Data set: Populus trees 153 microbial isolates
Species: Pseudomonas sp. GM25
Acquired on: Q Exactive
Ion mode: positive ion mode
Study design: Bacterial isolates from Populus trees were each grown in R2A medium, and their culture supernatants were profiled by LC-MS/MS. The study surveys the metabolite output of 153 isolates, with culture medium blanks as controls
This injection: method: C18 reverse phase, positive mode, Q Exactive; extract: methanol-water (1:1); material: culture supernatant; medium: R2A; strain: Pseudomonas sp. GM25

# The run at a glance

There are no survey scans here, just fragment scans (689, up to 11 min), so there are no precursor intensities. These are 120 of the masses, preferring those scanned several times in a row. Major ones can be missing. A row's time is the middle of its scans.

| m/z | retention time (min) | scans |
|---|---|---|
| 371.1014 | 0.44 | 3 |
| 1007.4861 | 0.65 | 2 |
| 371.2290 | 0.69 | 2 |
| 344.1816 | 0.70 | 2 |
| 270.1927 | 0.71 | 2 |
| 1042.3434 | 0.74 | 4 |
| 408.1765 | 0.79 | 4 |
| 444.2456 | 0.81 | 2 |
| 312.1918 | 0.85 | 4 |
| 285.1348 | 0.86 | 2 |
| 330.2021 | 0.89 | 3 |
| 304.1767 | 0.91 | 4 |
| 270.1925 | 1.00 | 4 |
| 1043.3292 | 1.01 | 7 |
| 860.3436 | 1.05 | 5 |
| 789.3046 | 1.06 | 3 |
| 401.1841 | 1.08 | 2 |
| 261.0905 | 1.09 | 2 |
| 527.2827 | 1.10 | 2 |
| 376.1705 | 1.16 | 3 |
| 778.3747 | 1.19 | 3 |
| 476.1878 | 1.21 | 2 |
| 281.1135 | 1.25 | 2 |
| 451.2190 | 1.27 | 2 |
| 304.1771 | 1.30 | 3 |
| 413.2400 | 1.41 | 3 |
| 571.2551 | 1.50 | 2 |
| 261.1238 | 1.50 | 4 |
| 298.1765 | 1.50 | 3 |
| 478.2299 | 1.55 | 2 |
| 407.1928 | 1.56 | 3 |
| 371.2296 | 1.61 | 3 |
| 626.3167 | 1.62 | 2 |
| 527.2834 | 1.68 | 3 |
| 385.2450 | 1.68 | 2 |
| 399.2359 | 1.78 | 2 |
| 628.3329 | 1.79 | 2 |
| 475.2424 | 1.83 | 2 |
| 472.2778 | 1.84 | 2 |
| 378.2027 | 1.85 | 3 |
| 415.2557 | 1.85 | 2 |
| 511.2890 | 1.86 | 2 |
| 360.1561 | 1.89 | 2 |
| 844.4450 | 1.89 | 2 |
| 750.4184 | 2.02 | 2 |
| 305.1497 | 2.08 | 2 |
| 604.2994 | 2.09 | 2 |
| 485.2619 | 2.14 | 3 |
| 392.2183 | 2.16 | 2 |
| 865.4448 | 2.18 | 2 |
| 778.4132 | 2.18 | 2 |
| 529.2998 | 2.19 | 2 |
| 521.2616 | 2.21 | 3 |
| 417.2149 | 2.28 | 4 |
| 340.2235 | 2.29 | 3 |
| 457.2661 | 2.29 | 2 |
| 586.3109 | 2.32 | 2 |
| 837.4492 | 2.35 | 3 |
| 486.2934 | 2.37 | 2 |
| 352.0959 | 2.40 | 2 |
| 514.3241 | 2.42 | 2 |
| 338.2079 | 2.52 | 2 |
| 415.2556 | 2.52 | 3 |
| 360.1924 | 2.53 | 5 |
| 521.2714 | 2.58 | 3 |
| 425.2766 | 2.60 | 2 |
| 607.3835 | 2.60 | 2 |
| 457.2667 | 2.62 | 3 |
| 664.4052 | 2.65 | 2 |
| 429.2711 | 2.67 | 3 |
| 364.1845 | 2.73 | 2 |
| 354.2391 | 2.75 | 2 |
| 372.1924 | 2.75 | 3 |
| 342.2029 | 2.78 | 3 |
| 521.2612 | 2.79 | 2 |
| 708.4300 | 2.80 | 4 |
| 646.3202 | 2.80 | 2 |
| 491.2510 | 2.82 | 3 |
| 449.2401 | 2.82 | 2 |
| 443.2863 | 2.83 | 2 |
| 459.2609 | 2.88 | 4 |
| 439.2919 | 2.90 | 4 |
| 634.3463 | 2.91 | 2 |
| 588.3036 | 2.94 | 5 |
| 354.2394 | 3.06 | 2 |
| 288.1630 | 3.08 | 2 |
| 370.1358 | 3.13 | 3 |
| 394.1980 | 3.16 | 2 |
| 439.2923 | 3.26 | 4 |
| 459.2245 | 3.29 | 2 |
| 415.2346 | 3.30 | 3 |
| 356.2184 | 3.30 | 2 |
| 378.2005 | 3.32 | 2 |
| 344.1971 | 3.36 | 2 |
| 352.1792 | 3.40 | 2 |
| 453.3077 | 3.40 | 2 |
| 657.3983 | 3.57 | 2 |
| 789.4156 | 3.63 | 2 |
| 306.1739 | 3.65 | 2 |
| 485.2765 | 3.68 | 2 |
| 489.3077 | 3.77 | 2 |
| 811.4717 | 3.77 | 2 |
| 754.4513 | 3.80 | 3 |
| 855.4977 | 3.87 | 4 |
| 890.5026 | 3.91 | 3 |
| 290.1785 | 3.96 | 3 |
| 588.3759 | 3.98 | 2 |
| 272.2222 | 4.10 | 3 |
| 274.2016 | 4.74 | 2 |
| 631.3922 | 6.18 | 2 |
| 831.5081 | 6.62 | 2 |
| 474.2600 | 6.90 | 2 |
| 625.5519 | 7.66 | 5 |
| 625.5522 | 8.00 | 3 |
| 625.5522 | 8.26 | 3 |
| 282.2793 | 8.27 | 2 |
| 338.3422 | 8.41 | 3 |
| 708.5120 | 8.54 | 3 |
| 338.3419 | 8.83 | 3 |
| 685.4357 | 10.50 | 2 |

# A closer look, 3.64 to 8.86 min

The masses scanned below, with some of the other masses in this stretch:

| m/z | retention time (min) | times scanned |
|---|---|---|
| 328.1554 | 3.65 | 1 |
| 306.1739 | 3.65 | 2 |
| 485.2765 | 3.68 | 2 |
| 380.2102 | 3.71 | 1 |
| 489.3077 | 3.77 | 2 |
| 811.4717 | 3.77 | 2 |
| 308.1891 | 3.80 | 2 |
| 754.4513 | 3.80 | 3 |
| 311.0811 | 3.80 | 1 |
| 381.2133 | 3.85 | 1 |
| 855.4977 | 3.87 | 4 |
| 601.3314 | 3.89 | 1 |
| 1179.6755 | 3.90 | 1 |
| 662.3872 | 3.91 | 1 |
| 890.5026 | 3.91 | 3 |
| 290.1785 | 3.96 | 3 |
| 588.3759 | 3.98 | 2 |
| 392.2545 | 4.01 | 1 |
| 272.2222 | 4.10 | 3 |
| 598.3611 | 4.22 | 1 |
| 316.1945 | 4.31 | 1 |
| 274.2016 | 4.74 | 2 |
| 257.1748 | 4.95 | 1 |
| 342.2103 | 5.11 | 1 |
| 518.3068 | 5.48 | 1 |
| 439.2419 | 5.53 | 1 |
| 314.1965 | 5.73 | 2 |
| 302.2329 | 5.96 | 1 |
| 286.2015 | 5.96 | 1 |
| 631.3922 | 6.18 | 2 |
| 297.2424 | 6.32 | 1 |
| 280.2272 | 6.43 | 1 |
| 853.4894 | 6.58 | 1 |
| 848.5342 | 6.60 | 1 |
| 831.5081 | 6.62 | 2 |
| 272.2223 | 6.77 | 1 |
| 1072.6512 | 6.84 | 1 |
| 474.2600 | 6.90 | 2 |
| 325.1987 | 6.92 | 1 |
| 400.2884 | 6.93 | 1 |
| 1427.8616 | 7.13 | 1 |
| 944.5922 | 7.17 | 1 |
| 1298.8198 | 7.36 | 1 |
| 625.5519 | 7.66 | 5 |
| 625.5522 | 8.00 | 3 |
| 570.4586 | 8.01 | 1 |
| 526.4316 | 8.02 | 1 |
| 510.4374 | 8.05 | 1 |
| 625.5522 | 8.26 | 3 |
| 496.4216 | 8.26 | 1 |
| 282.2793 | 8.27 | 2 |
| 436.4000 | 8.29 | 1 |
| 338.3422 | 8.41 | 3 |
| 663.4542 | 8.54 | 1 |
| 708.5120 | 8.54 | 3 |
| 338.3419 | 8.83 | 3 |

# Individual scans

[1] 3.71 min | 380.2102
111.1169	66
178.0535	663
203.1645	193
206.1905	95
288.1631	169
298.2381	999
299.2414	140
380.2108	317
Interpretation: Low-mass fragments fit 111.1169 C8H15+. Formula candidates: C17H34NO6S+ 0.41. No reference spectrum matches.

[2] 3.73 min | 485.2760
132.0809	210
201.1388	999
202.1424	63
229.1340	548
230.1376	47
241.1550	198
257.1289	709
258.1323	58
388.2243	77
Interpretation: Likely formula C26H36N4O5 ([M+H]+, ion C26H37N4O5+). Class: Carboxylic acids and derivatives.
Annotated peaks:
- 132.0809 = C9H10N+
- 201.1388 = C13H17N2+
- 229.1340 = C14H17N2O+
- 241.1550 = C12H21N2O3+
- 257.1289 = C15H17N2O2+
- 388.2243 = C21H30N3O4+ (C5H7NO lost)

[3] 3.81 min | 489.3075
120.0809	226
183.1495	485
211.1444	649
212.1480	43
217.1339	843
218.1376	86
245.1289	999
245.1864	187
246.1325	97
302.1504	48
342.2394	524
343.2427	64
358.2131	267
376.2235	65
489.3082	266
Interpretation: Likely formula C26H40N4O5 ([M+H]+, ion C26H41N4O5+). Class: Polypeptides.
Annotated peaks:
- 120.0809 = C8H10N+
- 183.1495 = C10H19N2O+
- 211.1444 = C11H19N2O2+
- 217.1339 = C13H17N2O+
- 245.1289 = C14H17N2O2+
- 245.1864 = C12H25N2O3+
- 302.1504 = C16H20N3O3+
- 342.2394 = C17H32N3O4+
- 358.2131 = C20H28N3O3+
- 376.2235 = C20H30N3O4+
- 489.3082 = precursor

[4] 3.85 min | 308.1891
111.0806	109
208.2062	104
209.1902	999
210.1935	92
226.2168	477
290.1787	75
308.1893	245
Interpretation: Likely formula C14H29NO4S ([M+H]+, ion C14H30NO4S+).
Annotated peaks:
- 111.0806 = C7H11O+
- 208.2062 = C14H26N+
- 209.1902 = C14H25O+
- 226.2168 = C14H28NO+ (H2O3S lost)
- 290.1787 = C14H28NO3S+ (H2O lost)
- 308.1893 = precursor

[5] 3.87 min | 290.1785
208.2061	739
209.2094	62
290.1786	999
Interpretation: Composition C14H28NO3S+; not identified further. This ion alone may not settle the call.
Annotated peaks:
- 208.2061 = C14H26N+ (H2O3S lost)
- 290.1786 = precursor

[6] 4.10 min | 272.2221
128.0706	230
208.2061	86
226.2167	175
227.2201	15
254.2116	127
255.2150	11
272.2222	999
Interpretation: Likely formula C15H29NO3 ([M+H]+, ion C15H30NO3+). Class: Carboxylic acids and derivatives.
Annotated peaks:
- 128.0706 = C6H10NO2+
- 208.2061 = C14H26N+ (CH2O2 + H2O lost)
- 226.2167 = C14H28NO+ (CH2O2 lost)
- 254.2116 = C15H28NO2+ (H2O lost)
- 272.2222 = precursor

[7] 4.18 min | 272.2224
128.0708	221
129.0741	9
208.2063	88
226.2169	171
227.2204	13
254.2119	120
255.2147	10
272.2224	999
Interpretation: Likely formula C15H29NO3 ([M+H]+, ion C15H30NO3+).
Annotated peaks:
- 128.0708 = C6H10NO2+
- 208.2063 = C14H26N+ (CH2O2 + H2O lost)
- 226.2169 = C14H28NO+ (CH2O2 lost)
- 254.2119 = C15H28NO2+ (H2O lost)
- 272.2224 = precursor

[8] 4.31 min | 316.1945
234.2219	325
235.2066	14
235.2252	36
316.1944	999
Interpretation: Formula candidates: C16H30NO3S+ 0.72. Top candidate: [M+H]+ of C16H29NO3S. Under C16H30NO3S+: assigned ions: 235.2066 C16H27O+, 234.2219 C16H28N+. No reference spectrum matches.

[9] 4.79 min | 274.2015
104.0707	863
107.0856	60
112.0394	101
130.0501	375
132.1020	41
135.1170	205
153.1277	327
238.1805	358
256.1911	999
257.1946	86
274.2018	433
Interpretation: Likely formula C14H27NO4 ([M+H]+, ion C14H28NO4+).
Possible structures for C14H27NO4 [M+H]+ (probability):
- 3-hydroxydecanoyl GABA, CCCCCCCC(O)CC(=O)NCCCC(=O)O (in silico): 11%
- none of these: 89%
Annotated peaks:
- 104.0707 = C4H10NO2+
- 107.0856 = C8H11+
- 112.0394 = C5H6NO2+
- 130.0501 = C5H8NO3+
- 132.1020 = C6H14NO2+
- 135.1170 = C10H15+
- 153.1277 = C10H17O+
- 238.1805 = C14H24NO2+ (2 H2O lost)
- 256.1911 = C14H26NO3+ (H2O lost)
- 274.2018 = precursor

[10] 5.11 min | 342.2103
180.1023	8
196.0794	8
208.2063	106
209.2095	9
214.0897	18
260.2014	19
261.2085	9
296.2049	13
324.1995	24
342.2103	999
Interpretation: C18H32NO3S+ fits the precursor's mass; [M+H]+ of C18H31NO3S. Structure not assigned.
Annotated peaks:
- 180.1023 = C10H14NO2+
- 196.0794 = C10H14NOS+
- 208.2063 = C14H26N+
- 214.0897 = C10H16NO2S+
- 260.2014 = C17H26NO+
- 296.2049 = C17H30NOS+ (CH2O2 lost)
- 324.1995 = C18H30NO2S+ (H2O lost)
- 342.2103 = precursor

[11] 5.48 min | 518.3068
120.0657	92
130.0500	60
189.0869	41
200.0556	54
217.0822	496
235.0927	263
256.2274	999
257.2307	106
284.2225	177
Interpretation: Likely formula C24H43N3O9 ([M+H]+, ion C24H44N3O9+).
Possible structures for C24H43N3O9 [M+H]+ (probability):
- CCCCCCCC(O)CC(=O)NC(C(=O)NC(CC(=O)O)C(=O)NC(C(=O)O)C(C)O)C(C)CC (in silico): 7%
- CCCCCCCC(O)CC(=O)NC(CC(C)C)C(=O)NC(CC(=O)O)C(=O)NC(C(=O)O)C(C)O (in silico): 3%
- none of these: 90%
Annotated peaks:
- 120.0657 = C4H10NO3+
- 130.0500 = C5H8NO3+
- 189.0869 = C7H13N2O4+
- 200.0556 = C8H10NO5+
- 217.0822 = C8H13N2O5+
- 235.0927 = C8H15N2O6+
- 256.2274 = C15H30NO2+
- 284.2225 = C16H30NO3+

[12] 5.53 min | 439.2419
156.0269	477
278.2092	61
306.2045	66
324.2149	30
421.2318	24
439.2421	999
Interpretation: Likely formula C20H36N2O7 ([M+Na]+, ion C20H36N2NaO7+). Class: Carboxylic acids and derivatives.
Possible structures for C20H36N2O7 [M+Na]+ (probability):
- CCCCCCCC(O)CC(=O)NC(CC(C)C)C(=O)NC(CC(=O)O)C(=O)O (in silico): 6%
- CCCCCCCC(O)CC(=O)NC(C(=O)NC(CC(=O)O)C(=O)O)C(C)CC (in silico): 5%
- none of these: 89%
Annotated peaks:
- 156.0269 = C4H7NNaO4+
- 278.2092 = C15H29NNaO2+
- 306.2045 = C16H29NNaO3+
- 324.2149 = C16H31NNaO4+
- 421.2318 = C20H34N2NaO6+ (H2O lost)
- 439.2421 = precursor

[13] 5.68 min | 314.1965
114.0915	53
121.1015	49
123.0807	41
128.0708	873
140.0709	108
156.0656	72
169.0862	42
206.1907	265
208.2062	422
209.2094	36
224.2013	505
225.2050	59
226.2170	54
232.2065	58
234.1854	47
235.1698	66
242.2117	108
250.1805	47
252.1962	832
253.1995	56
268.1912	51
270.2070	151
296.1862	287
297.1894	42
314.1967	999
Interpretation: Composition C16H28NO5+; not identified further.
Annotated peaks:
- 114.0915 = C6H12NO+
- 121.1015 = C9H13+
- 123.0807 = C8H11O+
- 128.0708 = C6H10NO2+
- 140.0709 = C7H10NO2+
- 156.0656 = C7H10NO3+
- 169.0862 = C9H13O3+
- 206.1907 = C14H24N+
- 208.2062 = C14H26N+
- 224.2013 = C14H26NO+ (C2H2O4 lost)
- 226.2170 = C14H28NO+ (C2O4 lost)
- 234.1854 = C15H24NO+ (CH4O4 lost)
- 235.1698 = C15H23O2+ (CH5NO3 lost)
- 242.2117 = C14H28NO2+ (C2O3 lost)
- 250.1805 = C15H24NO2+ (CH2O2 + H2O lost)
- 252.1962 = C15H26NO2+ (CH2O3 lost)
- 268.1912 = C15H26NO3+ (CH2O2 lost)
- 270.2070 = C15H28NO3+ (CO2 lost)
- 296.1862 = C16H26NO4+ (H2O lost)
- 314.1967 = precursor

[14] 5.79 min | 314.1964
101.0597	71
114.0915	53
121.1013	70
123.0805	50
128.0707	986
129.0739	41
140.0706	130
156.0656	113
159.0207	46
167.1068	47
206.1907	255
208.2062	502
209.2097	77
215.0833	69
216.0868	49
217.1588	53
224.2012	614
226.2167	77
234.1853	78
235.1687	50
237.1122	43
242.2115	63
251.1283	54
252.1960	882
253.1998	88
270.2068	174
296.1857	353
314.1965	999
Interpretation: Composition C16H28NO5+; not identified further.
Annotated peaks:
- 101.0597 = C5H9O2+
- 114.0915 = C6H12NO+
- 121.1013 = C9H13+
- 123.0805 = C8H11O+
- 128.0707 = C6H10NO2+
- 140.0706 = C7H10NO2+
- 156.0656 = C7H10NO3+
- 167.1068 = C10H15O2+
- 206.1907 = C14H24N+
- 208.2062 = C14H26N+
- 216.0868 = C9H14NO5+ (C7H14 lost)
- 217.1588 = C15H21O+
- 224.2012 = C14H26NO+ (C2H2O4 lost)
- 226.2167 = C14H28NO+ (C2O4 lost)
- 234.1853 = C15H24NO+ (CH4O4 lost)
- 235.1687 = C15H23O2+ (CH5NO3 lost)
- 237.1122 = C13H17O4+
- 242.2115 = C14H28NO2+ (C2O3 lost)
- 251.1283 = C14H19O4+
- 252.1960 = C15H26NO2+ (CH2O3 lost)
- 270.2068 = C15H28NO3+ (CO2 lost)
- 296.1857 = C16H26NO4+ (H2O lost)
- 314.1965 = precursor

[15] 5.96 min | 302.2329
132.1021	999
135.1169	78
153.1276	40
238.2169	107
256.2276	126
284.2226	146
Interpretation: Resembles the [M+H]+ spectrum of 3-hydroxydecanoyl alanine (CCCCCCCC(O)CC(=O)NC(C)C(=O)O, m/z 260.1856); the precursor differs by +C3H6. So [M+H]+ of C16H31NO4. The link is tentative.
Annotated peaks:
- 132.1021 = C6H14NO2+
- 135.1169 = C10H15+
- 153.1276 = C10H17O+
- 238.2169 = C15H28NO+ (CH2O2 + H2O lost)
- 256.2276 = C15H30NO2+ (CH2O2 lost)
- 284.2226 = C16H30NO3+ (H2O lost)

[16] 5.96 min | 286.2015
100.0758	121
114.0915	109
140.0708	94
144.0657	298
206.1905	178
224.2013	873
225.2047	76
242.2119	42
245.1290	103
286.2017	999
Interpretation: Composition C15H28NO4+; not identified further.
Annotated peaks:
- 100.0758 = C5H10NO+
- 114.0915 = C6H12NO+
- 140.0708 = C7H10NO2+
- 144.0657 = C6H10NO3+
- 206.1905 = C14H24N+ (CH4O4 lost)
- 224.2013 = C14H26NO+ (CH2O3 lost)
- 242.2119 = C14H28NO2+ (CO2 lost)
- 286.2017 = precursor

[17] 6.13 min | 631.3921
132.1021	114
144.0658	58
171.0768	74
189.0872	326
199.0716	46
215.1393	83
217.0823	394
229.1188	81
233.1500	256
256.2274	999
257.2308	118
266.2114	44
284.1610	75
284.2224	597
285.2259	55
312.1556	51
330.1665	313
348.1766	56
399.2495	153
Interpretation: Likely formula C30H54N4O10 ([M+H]+, ion C30H55N4O10+).
Annotated peaks:
- 132.1021 = C6H14NO2+
- 144.0658 = C6H10NO3+
- 171.0768 = C7H11N2O3+
- 189.0872 = C7H13N2O4+
- 199.0716 = C8H11N2O4+
- 215.1393 = C10H19N2O3+
- 217.0823 = C8H13N2O5+
- 229.1188 = C10H17N2O4+
- 233.1500 = C10H21N2O4+
- 256.2274 = C15H30NO2+
- 266.2114 = C16H28NO2+
- 284.1610 = C13H22N3O4+
- 284.2224 = C16H30NO3+
- 312.1556 = C14H22N3O5+
- 330.1665 = C14H24N3O6+
- 348.1766 = C14H26N3O7+
- 399.2495 = C20H35N2O6+

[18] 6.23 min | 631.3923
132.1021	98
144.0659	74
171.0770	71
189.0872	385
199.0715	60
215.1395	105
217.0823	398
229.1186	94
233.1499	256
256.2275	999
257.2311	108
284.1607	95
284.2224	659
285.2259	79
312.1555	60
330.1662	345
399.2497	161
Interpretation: Likely formula C30H54N4O10 ([M+H]+, ion C30H55N4O10+).
Annotated peaks:
- 132.1021 = C6H14NO2+
- 144.0659 = C6H10NO3+
- 171.0770 = C7H11N2O3+
- 189.0872 = C7H13N2O4+
- 199.0715 = C8H11N2O4+
- 215.1395 = C10H19N2O3+
- 217.0823 = C8H13N2O5+
- 229.1186 = C10H17N2O4+
- 233.1499 = C10H21N2O4+
- 256.2275 = C15H30NO2+
- 284.1607 = C13H22N3O4+
- 284.2224 = C16H30NO3+
- 312.1555 = C14H22N3O5+
- 330.1662 = C14H24N3O6+
- 399.2497 = C20H35N2O6+

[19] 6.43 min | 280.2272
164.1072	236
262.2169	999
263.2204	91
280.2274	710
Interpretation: Likely formula C17H29NO2 ([M+H]+, ion C17H30NO2+).
Annotated peaks:
- 164.1072 = C10H14NO+
- 262.2169 = C17H28NO+ (H2O lost)
- 280.2274 = precursor

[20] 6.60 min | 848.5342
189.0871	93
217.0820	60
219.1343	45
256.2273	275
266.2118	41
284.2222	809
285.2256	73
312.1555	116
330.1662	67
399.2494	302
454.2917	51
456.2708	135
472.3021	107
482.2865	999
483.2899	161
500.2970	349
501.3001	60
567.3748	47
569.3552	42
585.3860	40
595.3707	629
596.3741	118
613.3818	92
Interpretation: Ion formula probably C39H74N7O13+.
Annotated peaks:
- 189.0871 = C7H13N2O4+
- 217.0820 = C8H13N2O5+
- 219.1343 = C9H19N2O4+
- 256.2273 = C15H30NO2+
- 266.2118 = C16H28NO2+
- 284.2222 = C16H30NO3+
- 312.1555 = C14H22N3O5+
- 330.1662 = C14H24N3O6+
- 472.3021 = C23H42N3O7+
- 482.2865 = C24H40N3O7+
- 500.2970 = C24H42N3O8+

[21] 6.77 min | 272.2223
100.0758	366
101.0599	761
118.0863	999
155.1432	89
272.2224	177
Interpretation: Likely formula C15H29NO3 ([M+H]+, ion C15H30NO3+).
Annotated peaks:
- 100.0758 = C5H10NO+
- 101.0599 = C5H9O2+
- 118.0863 = C5H12NO2+
- 155.1432 = C10H19O+
- 272.2224 = precursor

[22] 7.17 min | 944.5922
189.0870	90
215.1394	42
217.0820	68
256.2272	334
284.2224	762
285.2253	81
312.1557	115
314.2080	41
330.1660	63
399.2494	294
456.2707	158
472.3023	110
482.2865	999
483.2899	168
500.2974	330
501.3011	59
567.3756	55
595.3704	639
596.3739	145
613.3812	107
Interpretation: Likely formula C45H81N7O14 ([M+H]+, ion C45H82N7O14+).
Annotated peaks:
- 189.0870 = C7H13N2O4+
- 215.1394 = C10H19N2O3+
- 217.0820 = C8H13N2O5+
- 256.2272 = C15H30NO2+
- 284.2224 = C16H30NO3+
- 312.1557 = C14H22N3O5+
- 330.1660 = C14H24N3O6+

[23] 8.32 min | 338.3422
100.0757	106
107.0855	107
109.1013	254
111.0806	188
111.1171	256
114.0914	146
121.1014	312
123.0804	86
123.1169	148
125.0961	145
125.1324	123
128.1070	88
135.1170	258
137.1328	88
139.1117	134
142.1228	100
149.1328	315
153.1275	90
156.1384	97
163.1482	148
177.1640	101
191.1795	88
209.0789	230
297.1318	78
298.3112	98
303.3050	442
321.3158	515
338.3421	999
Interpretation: Tentative: FA 22:1 amide (C22H43NO, [M+H]+). Double-bond position and branching are not determined. Compound class: fatty acid amide.
Annotated peaks:
- 100.0757 = C5H10NO+
- 107.0855 = C8H11+
- 109.1013 = C8H13+
- 111.1171 = C8H15+
- 114.0914 = C6H12NO+
- 121.1014 = C9H13+
- 123.1169 = C9H15+
- 125.0961 = C8H13O+
- 128.1070 = C7H14NO+
- 135.1170 = C10H15+
- 137.1328 = C10H17+
- 139.1117 = C9H15O+
- 142.1228 = C8H16NO+
- 149.1328 = C11H17+
- 153.1275 = C10H17O+
- 156.1384 = C9H18NO+
- 163.1482 = C12H19+
- 177.1640 = C13H21+
- 303.3050 = C22H39+ (H2O + NH3 lost)
- 321.3158 = C22H41O+ (NH3 lost)
- 338.3421 = precursor

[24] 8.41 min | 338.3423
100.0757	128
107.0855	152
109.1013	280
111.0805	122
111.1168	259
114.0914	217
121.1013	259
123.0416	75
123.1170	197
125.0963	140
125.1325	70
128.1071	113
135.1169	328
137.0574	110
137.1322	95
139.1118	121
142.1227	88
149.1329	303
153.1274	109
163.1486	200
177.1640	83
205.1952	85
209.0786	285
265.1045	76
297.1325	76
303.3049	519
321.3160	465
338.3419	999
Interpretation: [M+H]+ of C22H43NO. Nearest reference: FA 22:1 amide; the fit is partial.
Annotated peaks:
- 100.0757 = C5H10NO+
- 107.0855 = C8H11+
- 109.1013 = C8H13+
- 111.1168 = C8H15+
- 114.0914 = C6H12NO+
- 121.1013 = C9H13+
- 123.1170 = C9H15+
- 125.0963 = C8H13O+
- 128.1071 = C7H14NO+
- 135.1169 = C10H15+
- 137.1322 = C10H17+
- 139.1118 = C9H15O+
- 142.1227 = C8H16NO+
- 149.1329 = C11H17+
- 153.1274 = C10H17O+
- 163.1486 = C12H19+
- 177.1640 = C13H21+
- 303.3049 = C22H39+ (H2O + NH3 lost)
- 321.3160 = C22H41O+ (NH3 lost)
- 338.3419 = precursor

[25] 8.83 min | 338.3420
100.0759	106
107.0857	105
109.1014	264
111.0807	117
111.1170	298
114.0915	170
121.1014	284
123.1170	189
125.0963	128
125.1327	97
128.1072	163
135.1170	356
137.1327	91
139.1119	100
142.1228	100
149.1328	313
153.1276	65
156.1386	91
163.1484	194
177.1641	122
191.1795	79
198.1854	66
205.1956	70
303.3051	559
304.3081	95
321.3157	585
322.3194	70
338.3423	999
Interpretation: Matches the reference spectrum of FA 22:1 amide: C22H43NO, ion [M+H]+.
Annotated peaks:
- 109.1014 = C8H13+
- 111.1170 = C8H15+
- 114.0915 = C6H12NO+
- 121.1014 = C9H13+
- 123.1170 = C9H15+
- 125.1327 = C9H17+
- 128.1072 = C7H14NO+
- 135.1170 = C10H15+
- 137.1327 = C10H17+
- 139.1119 = C9H15O+
- 142.1228 = C8H16NO+
- 149.1328 = C11H17+
- 153.1276 = C10H17O+
- 156.1386 = C9H18NO+
- 163.1484 = C12H19+
- 177.1641 = C13H21+
- 198.1854 = C12H24NO+
- 303.3051 = C22H39+ (H2O + NH3 lost)
- 321.3157 = C22H41O+ (NH3 lost)
- 338.3423 = precursor

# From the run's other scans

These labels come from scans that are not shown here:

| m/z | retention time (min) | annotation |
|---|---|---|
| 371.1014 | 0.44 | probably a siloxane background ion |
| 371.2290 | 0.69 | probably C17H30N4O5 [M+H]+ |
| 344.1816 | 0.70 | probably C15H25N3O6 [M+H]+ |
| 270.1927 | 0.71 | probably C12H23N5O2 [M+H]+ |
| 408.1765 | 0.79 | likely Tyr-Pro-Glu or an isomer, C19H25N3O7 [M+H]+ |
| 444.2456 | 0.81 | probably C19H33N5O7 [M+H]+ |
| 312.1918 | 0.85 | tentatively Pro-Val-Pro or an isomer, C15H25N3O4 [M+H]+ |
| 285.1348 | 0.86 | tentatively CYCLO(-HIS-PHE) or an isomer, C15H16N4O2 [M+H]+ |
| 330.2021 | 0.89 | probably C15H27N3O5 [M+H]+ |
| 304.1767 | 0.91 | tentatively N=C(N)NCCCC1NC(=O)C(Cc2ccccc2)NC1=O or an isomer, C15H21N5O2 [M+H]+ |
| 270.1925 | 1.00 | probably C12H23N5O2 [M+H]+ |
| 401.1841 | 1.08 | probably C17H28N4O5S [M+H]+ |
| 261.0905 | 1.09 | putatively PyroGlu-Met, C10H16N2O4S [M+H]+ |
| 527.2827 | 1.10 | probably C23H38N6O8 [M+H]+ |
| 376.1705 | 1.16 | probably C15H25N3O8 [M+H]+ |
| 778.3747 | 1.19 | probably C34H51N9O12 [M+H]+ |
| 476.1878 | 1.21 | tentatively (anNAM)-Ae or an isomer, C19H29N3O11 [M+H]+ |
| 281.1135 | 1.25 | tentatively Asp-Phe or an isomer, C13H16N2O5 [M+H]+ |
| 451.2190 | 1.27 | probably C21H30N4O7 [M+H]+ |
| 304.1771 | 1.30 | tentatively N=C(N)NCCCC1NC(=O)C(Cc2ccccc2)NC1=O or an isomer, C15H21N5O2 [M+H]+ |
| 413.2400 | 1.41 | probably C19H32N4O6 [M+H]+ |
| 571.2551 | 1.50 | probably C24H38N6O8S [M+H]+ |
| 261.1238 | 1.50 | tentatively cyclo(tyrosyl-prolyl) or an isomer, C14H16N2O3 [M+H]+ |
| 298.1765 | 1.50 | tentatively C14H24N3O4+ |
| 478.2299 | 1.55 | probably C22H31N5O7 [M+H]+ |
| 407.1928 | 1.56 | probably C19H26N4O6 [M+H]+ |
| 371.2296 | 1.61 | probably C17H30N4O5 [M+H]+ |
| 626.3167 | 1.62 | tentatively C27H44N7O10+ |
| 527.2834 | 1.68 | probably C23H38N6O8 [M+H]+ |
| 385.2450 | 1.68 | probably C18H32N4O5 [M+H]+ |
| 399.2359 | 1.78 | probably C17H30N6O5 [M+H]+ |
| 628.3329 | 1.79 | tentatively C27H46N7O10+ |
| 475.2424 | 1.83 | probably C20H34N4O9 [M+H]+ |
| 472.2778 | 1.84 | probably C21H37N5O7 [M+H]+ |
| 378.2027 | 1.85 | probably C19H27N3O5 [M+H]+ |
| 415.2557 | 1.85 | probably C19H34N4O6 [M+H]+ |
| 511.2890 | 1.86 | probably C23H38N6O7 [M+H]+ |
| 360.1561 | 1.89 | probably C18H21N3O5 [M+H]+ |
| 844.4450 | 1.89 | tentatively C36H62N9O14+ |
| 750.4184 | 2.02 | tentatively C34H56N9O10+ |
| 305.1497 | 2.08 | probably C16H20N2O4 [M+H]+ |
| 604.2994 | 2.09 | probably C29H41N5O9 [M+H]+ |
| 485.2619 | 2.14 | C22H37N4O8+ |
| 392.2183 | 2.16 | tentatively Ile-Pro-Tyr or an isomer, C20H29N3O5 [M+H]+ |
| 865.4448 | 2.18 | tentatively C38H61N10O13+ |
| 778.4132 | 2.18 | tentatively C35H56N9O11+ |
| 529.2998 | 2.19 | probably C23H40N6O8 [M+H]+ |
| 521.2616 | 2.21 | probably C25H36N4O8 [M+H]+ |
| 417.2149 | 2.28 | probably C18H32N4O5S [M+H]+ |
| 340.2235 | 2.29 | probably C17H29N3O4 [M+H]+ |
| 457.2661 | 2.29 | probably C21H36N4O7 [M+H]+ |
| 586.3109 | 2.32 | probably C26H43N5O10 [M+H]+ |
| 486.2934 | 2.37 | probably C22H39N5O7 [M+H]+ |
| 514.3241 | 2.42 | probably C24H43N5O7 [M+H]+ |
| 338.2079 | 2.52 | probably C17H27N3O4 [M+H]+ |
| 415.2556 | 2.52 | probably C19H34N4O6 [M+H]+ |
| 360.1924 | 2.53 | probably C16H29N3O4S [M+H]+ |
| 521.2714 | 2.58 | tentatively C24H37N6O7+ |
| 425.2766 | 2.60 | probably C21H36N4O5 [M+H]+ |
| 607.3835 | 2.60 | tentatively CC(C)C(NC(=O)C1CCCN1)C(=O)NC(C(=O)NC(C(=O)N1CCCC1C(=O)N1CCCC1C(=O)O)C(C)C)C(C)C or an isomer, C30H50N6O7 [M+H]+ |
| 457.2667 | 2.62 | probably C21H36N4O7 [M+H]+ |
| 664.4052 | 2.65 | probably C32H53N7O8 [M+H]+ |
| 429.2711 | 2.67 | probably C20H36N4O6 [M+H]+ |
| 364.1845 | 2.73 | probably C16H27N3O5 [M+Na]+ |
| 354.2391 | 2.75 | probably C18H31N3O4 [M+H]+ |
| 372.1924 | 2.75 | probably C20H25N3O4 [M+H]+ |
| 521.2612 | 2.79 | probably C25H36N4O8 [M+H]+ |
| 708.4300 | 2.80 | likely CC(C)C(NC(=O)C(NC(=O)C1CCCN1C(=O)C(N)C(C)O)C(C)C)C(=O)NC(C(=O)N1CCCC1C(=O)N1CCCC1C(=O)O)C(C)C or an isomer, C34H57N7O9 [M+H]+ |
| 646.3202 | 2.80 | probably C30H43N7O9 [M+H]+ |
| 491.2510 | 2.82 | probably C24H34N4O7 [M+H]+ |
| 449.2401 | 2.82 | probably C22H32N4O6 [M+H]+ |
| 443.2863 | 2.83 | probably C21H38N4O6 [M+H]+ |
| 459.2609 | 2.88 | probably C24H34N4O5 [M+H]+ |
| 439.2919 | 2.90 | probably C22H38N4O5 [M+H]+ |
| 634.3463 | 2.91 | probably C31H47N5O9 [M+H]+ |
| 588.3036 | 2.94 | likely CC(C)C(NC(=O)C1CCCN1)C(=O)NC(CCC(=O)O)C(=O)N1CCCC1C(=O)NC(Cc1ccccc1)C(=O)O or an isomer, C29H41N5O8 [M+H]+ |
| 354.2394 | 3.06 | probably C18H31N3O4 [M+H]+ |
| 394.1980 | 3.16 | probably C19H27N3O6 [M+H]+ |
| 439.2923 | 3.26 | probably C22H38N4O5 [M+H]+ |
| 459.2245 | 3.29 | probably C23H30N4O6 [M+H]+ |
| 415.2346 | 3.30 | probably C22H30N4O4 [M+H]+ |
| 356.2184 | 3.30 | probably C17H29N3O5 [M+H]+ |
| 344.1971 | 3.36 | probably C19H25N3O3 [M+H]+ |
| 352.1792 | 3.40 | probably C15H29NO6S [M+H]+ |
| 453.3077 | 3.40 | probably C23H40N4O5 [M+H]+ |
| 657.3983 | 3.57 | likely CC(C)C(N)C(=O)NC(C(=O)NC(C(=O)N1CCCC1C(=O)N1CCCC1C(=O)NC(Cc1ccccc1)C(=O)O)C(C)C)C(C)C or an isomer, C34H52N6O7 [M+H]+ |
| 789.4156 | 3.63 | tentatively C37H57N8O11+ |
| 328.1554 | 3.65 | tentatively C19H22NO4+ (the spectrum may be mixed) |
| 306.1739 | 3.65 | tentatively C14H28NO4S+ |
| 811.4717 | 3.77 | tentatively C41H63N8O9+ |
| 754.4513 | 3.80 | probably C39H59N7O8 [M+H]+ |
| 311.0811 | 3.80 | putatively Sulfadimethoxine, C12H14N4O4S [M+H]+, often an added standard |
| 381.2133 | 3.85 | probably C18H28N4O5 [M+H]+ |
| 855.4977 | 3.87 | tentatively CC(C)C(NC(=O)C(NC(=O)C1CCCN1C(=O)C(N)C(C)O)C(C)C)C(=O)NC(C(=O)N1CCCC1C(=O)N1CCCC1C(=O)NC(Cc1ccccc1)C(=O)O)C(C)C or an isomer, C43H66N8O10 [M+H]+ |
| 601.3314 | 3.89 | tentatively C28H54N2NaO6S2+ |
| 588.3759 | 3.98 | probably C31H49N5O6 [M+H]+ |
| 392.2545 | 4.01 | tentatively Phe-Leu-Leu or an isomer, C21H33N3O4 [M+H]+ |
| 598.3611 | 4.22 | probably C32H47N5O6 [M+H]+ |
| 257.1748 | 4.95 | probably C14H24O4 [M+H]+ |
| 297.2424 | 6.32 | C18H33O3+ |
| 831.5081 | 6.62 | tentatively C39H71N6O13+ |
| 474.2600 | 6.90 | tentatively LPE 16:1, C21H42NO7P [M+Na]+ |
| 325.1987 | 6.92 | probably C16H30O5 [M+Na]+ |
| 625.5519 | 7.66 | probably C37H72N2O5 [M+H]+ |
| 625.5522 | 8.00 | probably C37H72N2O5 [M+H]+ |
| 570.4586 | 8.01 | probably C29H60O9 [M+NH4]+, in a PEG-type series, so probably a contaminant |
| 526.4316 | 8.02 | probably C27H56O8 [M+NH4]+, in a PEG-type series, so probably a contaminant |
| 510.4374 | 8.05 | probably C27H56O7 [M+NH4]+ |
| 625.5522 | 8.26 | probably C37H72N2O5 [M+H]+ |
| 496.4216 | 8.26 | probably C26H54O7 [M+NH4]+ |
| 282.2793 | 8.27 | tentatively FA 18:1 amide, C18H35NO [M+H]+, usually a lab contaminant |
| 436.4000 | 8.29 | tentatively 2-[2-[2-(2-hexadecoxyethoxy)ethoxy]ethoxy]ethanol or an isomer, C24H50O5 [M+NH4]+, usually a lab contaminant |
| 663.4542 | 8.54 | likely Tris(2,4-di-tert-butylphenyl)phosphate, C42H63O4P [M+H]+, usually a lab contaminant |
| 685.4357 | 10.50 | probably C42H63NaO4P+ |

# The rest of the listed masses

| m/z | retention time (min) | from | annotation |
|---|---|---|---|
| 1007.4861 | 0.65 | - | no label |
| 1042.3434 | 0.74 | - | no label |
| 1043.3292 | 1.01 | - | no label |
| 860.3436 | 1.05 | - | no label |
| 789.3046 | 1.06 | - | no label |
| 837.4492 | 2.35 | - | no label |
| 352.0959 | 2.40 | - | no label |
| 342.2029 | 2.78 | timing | probably [M+H]+ of the molecule that gives 364.1845 (C16H27N3O5) |
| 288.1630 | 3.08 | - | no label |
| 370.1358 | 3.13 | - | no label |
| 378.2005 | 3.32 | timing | probably [M+Na]+ of the molecule that gives 356.2184 (C17H29N3O5) |
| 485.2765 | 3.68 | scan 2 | probably C26H36N4O5 [M+H]+ |
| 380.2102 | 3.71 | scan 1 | no label |
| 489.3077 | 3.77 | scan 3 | probably C26H40N4O5 [M+H]+ |
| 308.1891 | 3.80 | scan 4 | probably C14H29NO4S [M+H]+ |
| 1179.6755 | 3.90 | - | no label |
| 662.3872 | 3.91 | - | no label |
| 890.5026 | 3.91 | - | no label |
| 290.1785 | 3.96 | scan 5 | probably C14H28NO3S+ |
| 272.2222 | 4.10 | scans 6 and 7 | probably C15H29NO3 [M+H]+ |
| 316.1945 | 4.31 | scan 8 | no label |
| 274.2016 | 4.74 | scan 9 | probably C14H27NO4 [M+H]+ |
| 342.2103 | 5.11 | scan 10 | probably C18H31NO3S [M+H]+ |
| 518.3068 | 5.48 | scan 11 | probably C24H43N3O9 [M+H]+ |
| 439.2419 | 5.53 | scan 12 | probably C20H36N2O7 [M+Na]+ |
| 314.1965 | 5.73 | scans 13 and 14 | C16H28NO5+ |
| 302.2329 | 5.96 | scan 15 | probably C16H31NO4 [M+H]+ |
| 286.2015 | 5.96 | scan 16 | C15H28NO4+ |
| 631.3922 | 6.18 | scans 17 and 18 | probably C30H54N4O10 [M+H]+ |
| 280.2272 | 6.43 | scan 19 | probably C17H29NO2 [M+H]+ |
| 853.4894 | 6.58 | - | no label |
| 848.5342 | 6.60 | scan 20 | tentatively C39H74N7O13+ |
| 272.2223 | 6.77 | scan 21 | probably C15H29NO3 [M+H]+ |
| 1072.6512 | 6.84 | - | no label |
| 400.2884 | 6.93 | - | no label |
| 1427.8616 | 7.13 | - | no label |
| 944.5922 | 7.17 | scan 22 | probably C45H81N7O14 [M+H]+ |
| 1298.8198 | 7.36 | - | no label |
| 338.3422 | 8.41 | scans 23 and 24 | tentatively FA 22:1 amide or an isomer, C22H43NO [M+H]+, usually a lab contaminant |
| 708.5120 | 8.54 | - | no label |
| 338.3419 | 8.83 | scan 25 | putatively FA 22:1 amide, C22H43NO [M+H]+, usually a lab contaminant |

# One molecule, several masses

- At 2.73 min, 2 masses probably come from one molecule, C16H27N3O5: 364.1845 [M+Na]+ and 342.2029 [M+H]+.
- At 3.30 min, 2 masses probably come from one molecule, C17H29N3O5: 356.2184 [M+H]+ and 378.2005 [M+Na]+.